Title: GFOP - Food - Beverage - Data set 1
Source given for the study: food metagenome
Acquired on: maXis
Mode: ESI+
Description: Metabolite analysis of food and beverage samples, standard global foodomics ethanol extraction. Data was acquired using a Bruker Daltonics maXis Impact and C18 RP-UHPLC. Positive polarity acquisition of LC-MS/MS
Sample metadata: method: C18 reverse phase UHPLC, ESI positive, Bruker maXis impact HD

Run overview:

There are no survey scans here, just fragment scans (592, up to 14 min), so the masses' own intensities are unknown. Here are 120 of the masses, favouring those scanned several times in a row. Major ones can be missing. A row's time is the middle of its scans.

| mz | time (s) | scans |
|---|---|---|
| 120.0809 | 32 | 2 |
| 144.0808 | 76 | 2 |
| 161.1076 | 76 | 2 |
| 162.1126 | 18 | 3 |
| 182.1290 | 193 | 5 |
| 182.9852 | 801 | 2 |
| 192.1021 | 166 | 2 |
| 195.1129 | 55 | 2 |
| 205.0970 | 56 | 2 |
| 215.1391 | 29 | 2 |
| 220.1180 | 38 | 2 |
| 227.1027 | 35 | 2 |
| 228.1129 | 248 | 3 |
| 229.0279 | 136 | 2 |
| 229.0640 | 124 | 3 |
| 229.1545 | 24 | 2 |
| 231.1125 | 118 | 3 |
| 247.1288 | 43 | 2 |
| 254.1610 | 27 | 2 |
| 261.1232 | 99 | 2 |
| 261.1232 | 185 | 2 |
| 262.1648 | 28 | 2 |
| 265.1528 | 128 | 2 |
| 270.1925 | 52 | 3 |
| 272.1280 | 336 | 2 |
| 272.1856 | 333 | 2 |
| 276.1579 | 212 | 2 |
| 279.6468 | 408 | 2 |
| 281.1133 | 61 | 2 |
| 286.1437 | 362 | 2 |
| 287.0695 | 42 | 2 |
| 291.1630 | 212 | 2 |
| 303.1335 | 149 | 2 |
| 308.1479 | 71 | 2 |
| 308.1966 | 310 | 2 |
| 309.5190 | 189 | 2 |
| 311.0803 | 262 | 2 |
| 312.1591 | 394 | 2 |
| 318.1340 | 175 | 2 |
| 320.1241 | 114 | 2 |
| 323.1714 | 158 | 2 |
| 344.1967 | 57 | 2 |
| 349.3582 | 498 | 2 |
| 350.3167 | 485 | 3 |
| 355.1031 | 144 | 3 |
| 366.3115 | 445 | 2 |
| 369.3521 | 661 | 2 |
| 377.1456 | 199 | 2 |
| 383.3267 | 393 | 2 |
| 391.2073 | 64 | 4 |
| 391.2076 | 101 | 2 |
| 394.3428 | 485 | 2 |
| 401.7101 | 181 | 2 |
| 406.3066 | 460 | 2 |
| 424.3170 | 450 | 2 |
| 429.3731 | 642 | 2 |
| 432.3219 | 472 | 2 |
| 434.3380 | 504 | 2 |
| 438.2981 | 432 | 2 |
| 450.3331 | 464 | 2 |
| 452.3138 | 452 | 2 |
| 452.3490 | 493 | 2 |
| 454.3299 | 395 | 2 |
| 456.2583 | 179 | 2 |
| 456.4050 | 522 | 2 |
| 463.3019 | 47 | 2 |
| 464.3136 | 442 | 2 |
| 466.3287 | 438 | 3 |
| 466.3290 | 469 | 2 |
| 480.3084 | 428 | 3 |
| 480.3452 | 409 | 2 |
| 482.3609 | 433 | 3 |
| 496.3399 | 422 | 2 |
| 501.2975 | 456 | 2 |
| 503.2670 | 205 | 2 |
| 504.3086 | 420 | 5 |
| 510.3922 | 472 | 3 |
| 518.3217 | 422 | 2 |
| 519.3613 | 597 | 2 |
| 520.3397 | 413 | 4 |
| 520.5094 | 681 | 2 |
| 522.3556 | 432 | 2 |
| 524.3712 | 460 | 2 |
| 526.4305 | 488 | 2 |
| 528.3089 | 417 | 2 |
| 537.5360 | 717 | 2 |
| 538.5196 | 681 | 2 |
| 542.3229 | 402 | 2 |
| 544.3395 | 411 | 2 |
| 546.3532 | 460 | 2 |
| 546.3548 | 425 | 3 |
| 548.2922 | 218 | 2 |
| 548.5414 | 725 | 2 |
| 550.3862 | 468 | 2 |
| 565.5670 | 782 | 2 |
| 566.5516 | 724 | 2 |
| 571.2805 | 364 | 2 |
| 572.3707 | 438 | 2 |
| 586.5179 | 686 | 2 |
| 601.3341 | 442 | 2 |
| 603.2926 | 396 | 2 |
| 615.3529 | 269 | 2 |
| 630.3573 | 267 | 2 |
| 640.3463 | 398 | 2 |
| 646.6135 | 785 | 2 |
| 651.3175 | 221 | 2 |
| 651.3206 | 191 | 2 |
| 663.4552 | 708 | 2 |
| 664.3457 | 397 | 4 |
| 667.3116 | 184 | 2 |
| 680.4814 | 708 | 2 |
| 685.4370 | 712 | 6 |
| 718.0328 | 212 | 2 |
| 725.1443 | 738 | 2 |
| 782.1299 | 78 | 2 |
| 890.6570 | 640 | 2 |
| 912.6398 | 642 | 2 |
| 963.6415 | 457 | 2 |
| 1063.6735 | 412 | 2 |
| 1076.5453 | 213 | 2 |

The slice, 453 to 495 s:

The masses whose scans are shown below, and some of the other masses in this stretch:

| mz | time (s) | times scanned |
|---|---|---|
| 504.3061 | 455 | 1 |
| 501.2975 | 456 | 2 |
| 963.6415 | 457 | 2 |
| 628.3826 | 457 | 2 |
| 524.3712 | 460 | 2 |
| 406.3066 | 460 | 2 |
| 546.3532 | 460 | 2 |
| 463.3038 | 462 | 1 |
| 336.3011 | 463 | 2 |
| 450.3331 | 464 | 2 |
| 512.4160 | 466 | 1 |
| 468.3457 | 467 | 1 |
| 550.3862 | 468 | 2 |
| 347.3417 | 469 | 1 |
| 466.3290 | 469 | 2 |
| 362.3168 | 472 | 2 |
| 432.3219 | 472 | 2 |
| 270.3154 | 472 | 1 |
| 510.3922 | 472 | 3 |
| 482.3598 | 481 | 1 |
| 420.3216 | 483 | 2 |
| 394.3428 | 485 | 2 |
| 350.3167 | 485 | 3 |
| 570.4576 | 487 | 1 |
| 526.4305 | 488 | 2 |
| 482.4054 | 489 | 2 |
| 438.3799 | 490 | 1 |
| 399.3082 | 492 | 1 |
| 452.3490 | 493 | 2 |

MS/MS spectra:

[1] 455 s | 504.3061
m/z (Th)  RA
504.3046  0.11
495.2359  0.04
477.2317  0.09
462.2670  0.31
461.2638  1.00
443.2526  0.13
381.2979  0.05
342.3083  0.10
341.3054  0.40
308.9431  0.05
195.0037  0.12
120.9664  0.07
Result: A weak lead: LPE 18:0, C23H48NO7P, [M+Na]+. This scan alone may not settle the call. Confidence 0.64.
Peak formulas, by exact mass: 504.3046 C23H48NNaO7P+ precursor | 461.2638 C21H43NaO7P+ | 443.2526 C21H41NaO6P+ | 381.2979 C21H42NaO4+ | 341.3054 C21H41O3+ | 195.0037 C3H9NaO6P+

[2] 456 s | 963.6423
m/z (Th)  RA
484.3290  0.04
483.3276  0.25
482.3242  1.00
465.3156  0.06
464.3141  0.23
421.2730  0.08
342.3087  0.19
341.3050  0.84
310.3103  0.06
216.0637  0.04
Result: Comes out with scan 1, and the two masses fit one molecule, C23H48NO7P, as [M+Na]+ there and [2M+H]+ here. So this ion is probably C46H97N2O14P2+.
Peak formulas, by exact mass: 482.3242 C23H49NO7P+ | 464.3141 C23H47NO6P+ | 341.3050 C21H41O3+ | 310.3103 C20H40NO+ | 216.0637 C5H15NO6P+

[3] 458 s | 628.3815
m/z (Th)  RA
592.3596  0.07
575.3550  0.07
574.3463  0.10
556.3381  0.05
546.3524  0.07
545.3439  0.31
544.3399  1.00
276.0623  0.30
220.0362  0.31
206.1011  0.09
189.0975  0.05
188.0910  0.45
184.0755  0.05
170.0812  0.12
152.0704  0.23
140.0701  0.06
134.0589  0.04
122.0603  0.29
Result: Low-mass fragments fit 170.0812 C8H12NO3+, 152.0704 C8H10NO2+, 122.0603 C7H8NO+.

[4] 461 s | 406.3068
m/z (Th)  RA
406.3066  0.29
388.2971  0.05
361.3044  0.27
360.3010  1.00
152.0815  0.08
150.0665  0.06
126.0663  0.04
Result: Ion C23H40N3O3+, likely [M+H]+ of C23H39N3O3; structure open. Confidence 0.92.
Peak formulas, by exact mass: 406.3066 C23H40N3O3+ precursor | 388.2971 C23H38N3O2+ | 360.3010 C22H38N3O+ | 152.0815 C7H10N3O+ | 150.0665 C7H8N3O+ | 126.0663 C5H8N3O+

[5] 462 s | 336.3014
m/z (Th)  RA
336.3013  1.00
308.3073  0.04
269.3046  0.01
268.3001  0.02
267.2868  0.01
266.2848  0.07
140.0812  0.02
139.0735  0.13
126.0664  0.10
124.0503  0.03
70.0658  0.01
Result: Ion C20H38N3O+, likely [M+H]+ of C20H37N3O; structure open. Confidence 0.76.
Peak formulas, by exact mass: 336.3013 C20H38N3O+ precursor | 308.3073 C19H38N3+ | 268.3001 C18H38N+ | 266.2848 C18H36N+ | 140.0812 C6H10N3O+ | 139.0735 C6H9N3O+• | 126.0664 C5H8N3O+ | 124.0503 C5H6N3O+ | 70.0658 C4H8N+

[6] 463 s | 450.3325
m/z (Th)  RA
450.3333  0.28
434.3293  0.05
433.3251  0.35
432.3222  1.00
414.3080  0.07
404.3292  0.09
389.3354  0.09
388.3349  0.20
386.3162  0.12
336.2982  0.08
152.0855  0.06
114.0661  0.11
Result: Tentative composition C23H49NO5P+. Another ion of the same compound would help confirm this.

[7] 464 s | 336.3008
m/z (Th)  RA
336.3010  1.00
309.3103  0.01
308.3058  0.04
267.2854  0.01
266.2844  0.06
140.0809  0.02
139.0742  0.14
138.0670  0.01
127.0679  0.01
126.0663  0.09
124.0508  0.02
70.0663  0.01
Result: Ion C20H38N3O+, likely [M+H]+ of C20H37N3O; structure open. Confidence 0.76.
Peak formulas, by exact mass: 336.3010 C20H38N3O+ precursor | 308.3058 C19H38N3+ | 266.2844 C18H36N+ | 139.0742 C6H9N3O+• | 138.0670 C6H8N3O+ | 126.0663 C5H8N3O+ | 124.0508 C5H6N3O+

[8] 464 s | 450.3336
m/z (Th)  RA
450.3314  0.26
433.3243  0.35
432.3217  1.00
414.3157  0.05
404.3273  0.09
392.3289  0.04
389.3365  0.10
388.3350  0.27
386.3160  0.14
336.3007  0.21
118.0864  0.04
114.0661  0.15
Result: Ion C25H44N3O4+, likely [M+H]+ of C25H43N3O4; structure open. Confidence 0.81.
Peak formulas, by exact mass: 450.3314 C25H44N3O4+ precursor | 432.3217 C25H42N3O3+ | 404.3273 C24H42N3O2+ | 386.3160 C24H40N3O+ | 336.3007 C20H38N3O+ | 118.0864 C5H12NO2+ | 114.0661 C4H8N3O+

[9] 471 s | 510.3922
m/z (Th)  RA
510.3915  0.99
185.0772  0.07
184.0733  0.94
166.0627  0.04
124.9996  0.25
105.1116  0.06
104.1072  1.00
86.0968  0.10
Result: [M+H]+ of LPC O-18:0, C26H56NO6P; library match, given at the level the spectrum supports. Branching and the place of the chain on the backbone are not determined. Compound class: ether lysophosphatidylcholine.
Peak formulas, by exact mass: 510.3915 C26H57NO6P+ precursor | 184.0733 C5H15NO4P+ | 166.0627 C5H13NO3P+ | 124.9996 C2H6O4P+ | 104.1072 C5H14NO+ | 86.0968 C5H12N+

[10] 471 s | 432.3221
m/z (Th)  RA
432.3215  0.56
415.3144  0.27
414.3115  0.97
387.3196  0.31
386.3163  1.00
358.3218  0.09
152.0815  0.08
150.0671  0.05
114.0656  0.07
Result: Tentative composition C25H42N3O3+. Confidence 0.77.
Peak formulas, by exact mass: 432.3215 C25H42N3O3+ precursor | 414.3115 C25H40N3O2+ | 386.3163 C24H40N3O+ | 358.3218 C23H40N3+ | 152.0815 C7H10N3O+ | 150.0671 C7H8N3O+ | 114.0656 C4H8N3O+

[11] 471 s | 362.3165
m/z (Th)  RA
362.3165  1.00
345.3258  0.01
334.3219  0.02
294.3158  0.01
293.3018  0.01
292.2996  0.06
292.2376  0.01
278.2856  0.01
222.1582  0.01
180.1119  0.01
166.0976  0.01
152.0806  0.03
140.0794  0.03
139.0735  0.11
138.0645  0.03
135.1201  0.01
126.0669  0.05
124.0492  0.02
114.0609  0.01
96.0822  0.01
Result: Precursor loses CO to 334.3219. Low-mass fragments fit 166.0976 C8H12N3O+.

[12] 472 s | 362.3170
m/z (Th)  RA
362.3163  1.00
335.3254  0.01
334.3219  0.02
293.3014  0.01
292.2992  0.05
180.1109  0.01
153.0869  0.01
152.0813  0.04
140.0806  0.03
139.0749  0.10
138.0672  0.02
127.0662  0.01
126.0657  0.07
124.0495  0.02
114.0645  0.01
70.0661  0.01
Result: Precursor loses CO to 334.3219. Low-mass fragments fit 126.0657 C5H8N3O+.

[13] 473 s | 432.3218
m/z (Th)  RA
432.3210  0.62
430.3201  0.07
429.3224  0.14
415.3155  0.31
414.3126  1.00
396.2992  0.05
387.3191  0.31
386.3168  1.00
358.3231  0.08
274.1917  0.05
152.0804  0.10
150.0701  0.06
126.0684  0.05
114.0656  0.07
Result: Tentative composition C25H42N3O3+. Confidence 0.77.
Peak formulas, by exact mass: 432.3210 C25H42N3O3+ precursor | 414.3126 C25H40N3O2+ | 386.3168 C24H40N3O+ | 274.1917 C16H24N3O+ | 114.0656 C4H8N3O+

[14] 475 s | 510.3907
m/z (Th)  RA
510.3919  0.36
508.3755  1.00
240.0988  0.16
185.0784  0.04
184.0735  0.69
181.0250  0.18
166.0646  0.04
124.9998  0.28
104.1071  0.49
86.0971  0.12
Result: Composition C26H57NO6P+; not identified further. Confidence 1.00. Likely class: Glycerophospholipids.
Peak formulas, by exact mass: 510.3919 C26H57NO6P+ precursor | 240.0988 C8H19NO5P+ | 184.0735 C5H15NO4P+ | 124.9998 C2H6O4P+ | 104.1071 C5H14NO+ | 86.0971 C5H12N+

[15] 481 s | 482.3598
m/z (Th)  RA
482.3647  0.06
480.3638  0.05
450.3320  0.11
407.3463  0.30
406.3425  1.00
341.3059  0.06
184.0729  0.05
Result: Tentative composition C24H53NO6P+. This spectrum alone may not be enough to confirm it.

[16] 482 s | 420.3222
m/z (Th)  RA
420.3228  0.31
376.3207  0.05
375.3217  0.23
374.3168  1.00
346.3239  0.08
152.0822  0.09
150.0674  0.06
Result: Ion C24H42N3O3+, likely [M+H]+ of C24H41N3O3; structure open. Confidence 0.88. Likely class: Carboxylic acids and derivatives.
Peak formulas, by exact mass: 420.3228 C24H42N3O3+ precursor | 374.3168 C23H40N3O+ | 152.0822 C7H10N3O+

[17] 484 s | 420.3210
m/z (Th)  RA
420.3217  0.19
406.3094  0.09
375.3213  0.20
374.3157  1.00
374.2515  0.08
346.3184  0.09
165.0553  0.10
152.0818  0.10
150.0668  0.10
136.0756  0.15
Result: Ion C24H42N3O3+, likely [M+H]+ of C24H41N3O3; structure open. Confidence 0.87.
Peak formulas, by exact mass: 420.3217 C24H42N3O3+ precursor | 374.3157 C23H40N3O+ | 165.0553 C9H9O3+ | 152.0818 C7H10N3O+ | 150.0668 C7H8N3O+ | 136.0756 C8H10NO+

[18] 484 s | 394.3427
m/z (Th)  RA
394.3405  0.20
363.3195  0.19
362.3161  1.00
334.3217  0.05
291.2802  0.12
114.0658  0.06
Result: Tentative composition C23H44N3O2+. Another ion of the same compound would help confirm this. Confidence 0.58.
Peak formulas, by exact mass: 394.3405 C23H44N3O2+ precursor | 362.3161 C22H40N3O+ | 334.3217 C21H40N3+ | 291.2802 C19H35N2+ | 114.0658 C4H8N3O+

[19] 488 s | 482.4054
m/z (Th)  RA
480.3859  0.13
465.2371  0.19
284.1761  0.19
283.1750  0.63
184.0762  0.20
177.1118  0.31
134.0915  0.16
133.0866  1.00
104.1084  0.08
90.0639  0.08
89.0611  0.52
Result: Ion C25H56NO7+, likely [M+NH4]+ of C25H52O7; structure open. Confidence 0.92. Likely class: Organooxygen compounds. This scan alone may not settle the call.
Peak formulas, by exact mass: 283.1750 C12H27O7+

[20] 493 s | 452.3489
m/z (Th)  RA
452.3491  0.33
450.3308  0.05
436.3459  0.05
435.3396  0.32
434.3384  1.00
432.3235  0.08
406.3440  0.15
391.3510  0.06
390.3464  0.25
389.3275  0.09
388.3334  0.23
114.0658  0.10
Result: Ion C25H46N3O4+, likely [M+H]+ of C25H45N3O4; structure open. Confidence 0.76.
Peak formulas, by exact mass: 452.3491 C25H46N3O4+ precursor | 434.3384 C25H44N3O3+ | 406.3440 C24H44N3O2+ | 388.3334 C24H42N3O+ | 114.0658 C4H8N3O+

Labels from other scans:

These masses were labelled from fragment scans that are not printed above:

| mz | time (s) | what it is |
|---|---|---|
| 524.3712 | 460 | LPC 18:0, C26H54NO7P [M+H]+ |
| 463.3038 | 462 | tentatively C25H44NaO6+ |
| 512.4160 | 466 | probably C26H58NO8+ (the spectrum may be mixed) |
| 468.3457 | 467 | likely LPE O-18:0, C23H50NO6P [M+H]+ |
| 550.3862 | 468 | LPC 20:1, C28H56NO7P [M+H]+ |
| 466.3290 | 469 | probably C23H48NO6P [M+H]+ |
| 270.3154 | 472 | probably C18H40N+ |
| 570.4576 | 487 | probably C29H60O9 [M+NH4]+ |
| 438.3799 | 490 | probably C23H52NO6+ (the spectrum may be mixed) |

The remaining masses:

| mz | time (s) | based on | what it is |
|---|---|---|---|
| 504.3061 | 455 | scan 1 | tentatively LPE 18:0, C23H48NO7P [M+Na]+ |
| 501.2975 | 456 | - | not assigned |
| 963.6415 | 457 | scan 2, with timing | probably [2M+H]+ of the molecule that gives 504.3061 (tentatively LPE 18:0) |
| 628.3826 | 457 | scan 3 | not assigned |
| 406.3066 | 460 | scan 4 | probably C23H39N3O3 [M+H]+ |
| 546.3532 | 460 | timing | probably [M+Na]+ of the molecule that gives 524.3712 (LPC 18:0) |
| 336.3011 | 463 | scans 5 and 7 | probably C20H37N3O [M+H]+ |
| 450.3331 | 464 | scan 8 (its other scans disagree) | probably C25H43N3O4 [M+H]+ |
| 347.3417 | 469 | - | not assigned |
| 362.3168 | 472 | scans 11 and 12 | not assigned |
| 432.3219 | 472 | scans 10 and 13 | tentatively C25H42N3O3+ |
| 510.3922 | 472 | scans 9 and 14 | putatively LPC O-18:0, C26H56NO6P [M+H]+ |
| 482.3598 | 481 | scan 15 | tentatively C24H53NO6P+ |
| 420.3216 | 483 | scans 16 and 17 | probably C24H41N3O3 [M+H]+ |
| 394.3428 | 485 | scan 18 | tentatively C23H44N3O2+ |
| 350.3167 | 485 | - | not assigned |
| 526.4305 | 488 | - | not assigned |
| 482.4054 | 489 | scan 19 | probably C25H52O7 [M+NH4]+ |
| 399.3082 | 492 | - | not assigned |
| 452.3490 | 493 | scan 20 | probably C25H45N3O4 [M+H]+ |

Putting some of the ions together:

- At 455 s, 2 masses probably come from one molecule, tentatively LPE 18:0 (C23H48NO7P): 504.3061 [M+Na]+ and 963.6415 [2M+H]+.
- At 460 s, 2 masses probably come from one molecule, LPC 18:0 (C26H54NO7P): 524.3712 [M+H]+ and 546.3532 [M+Na]+.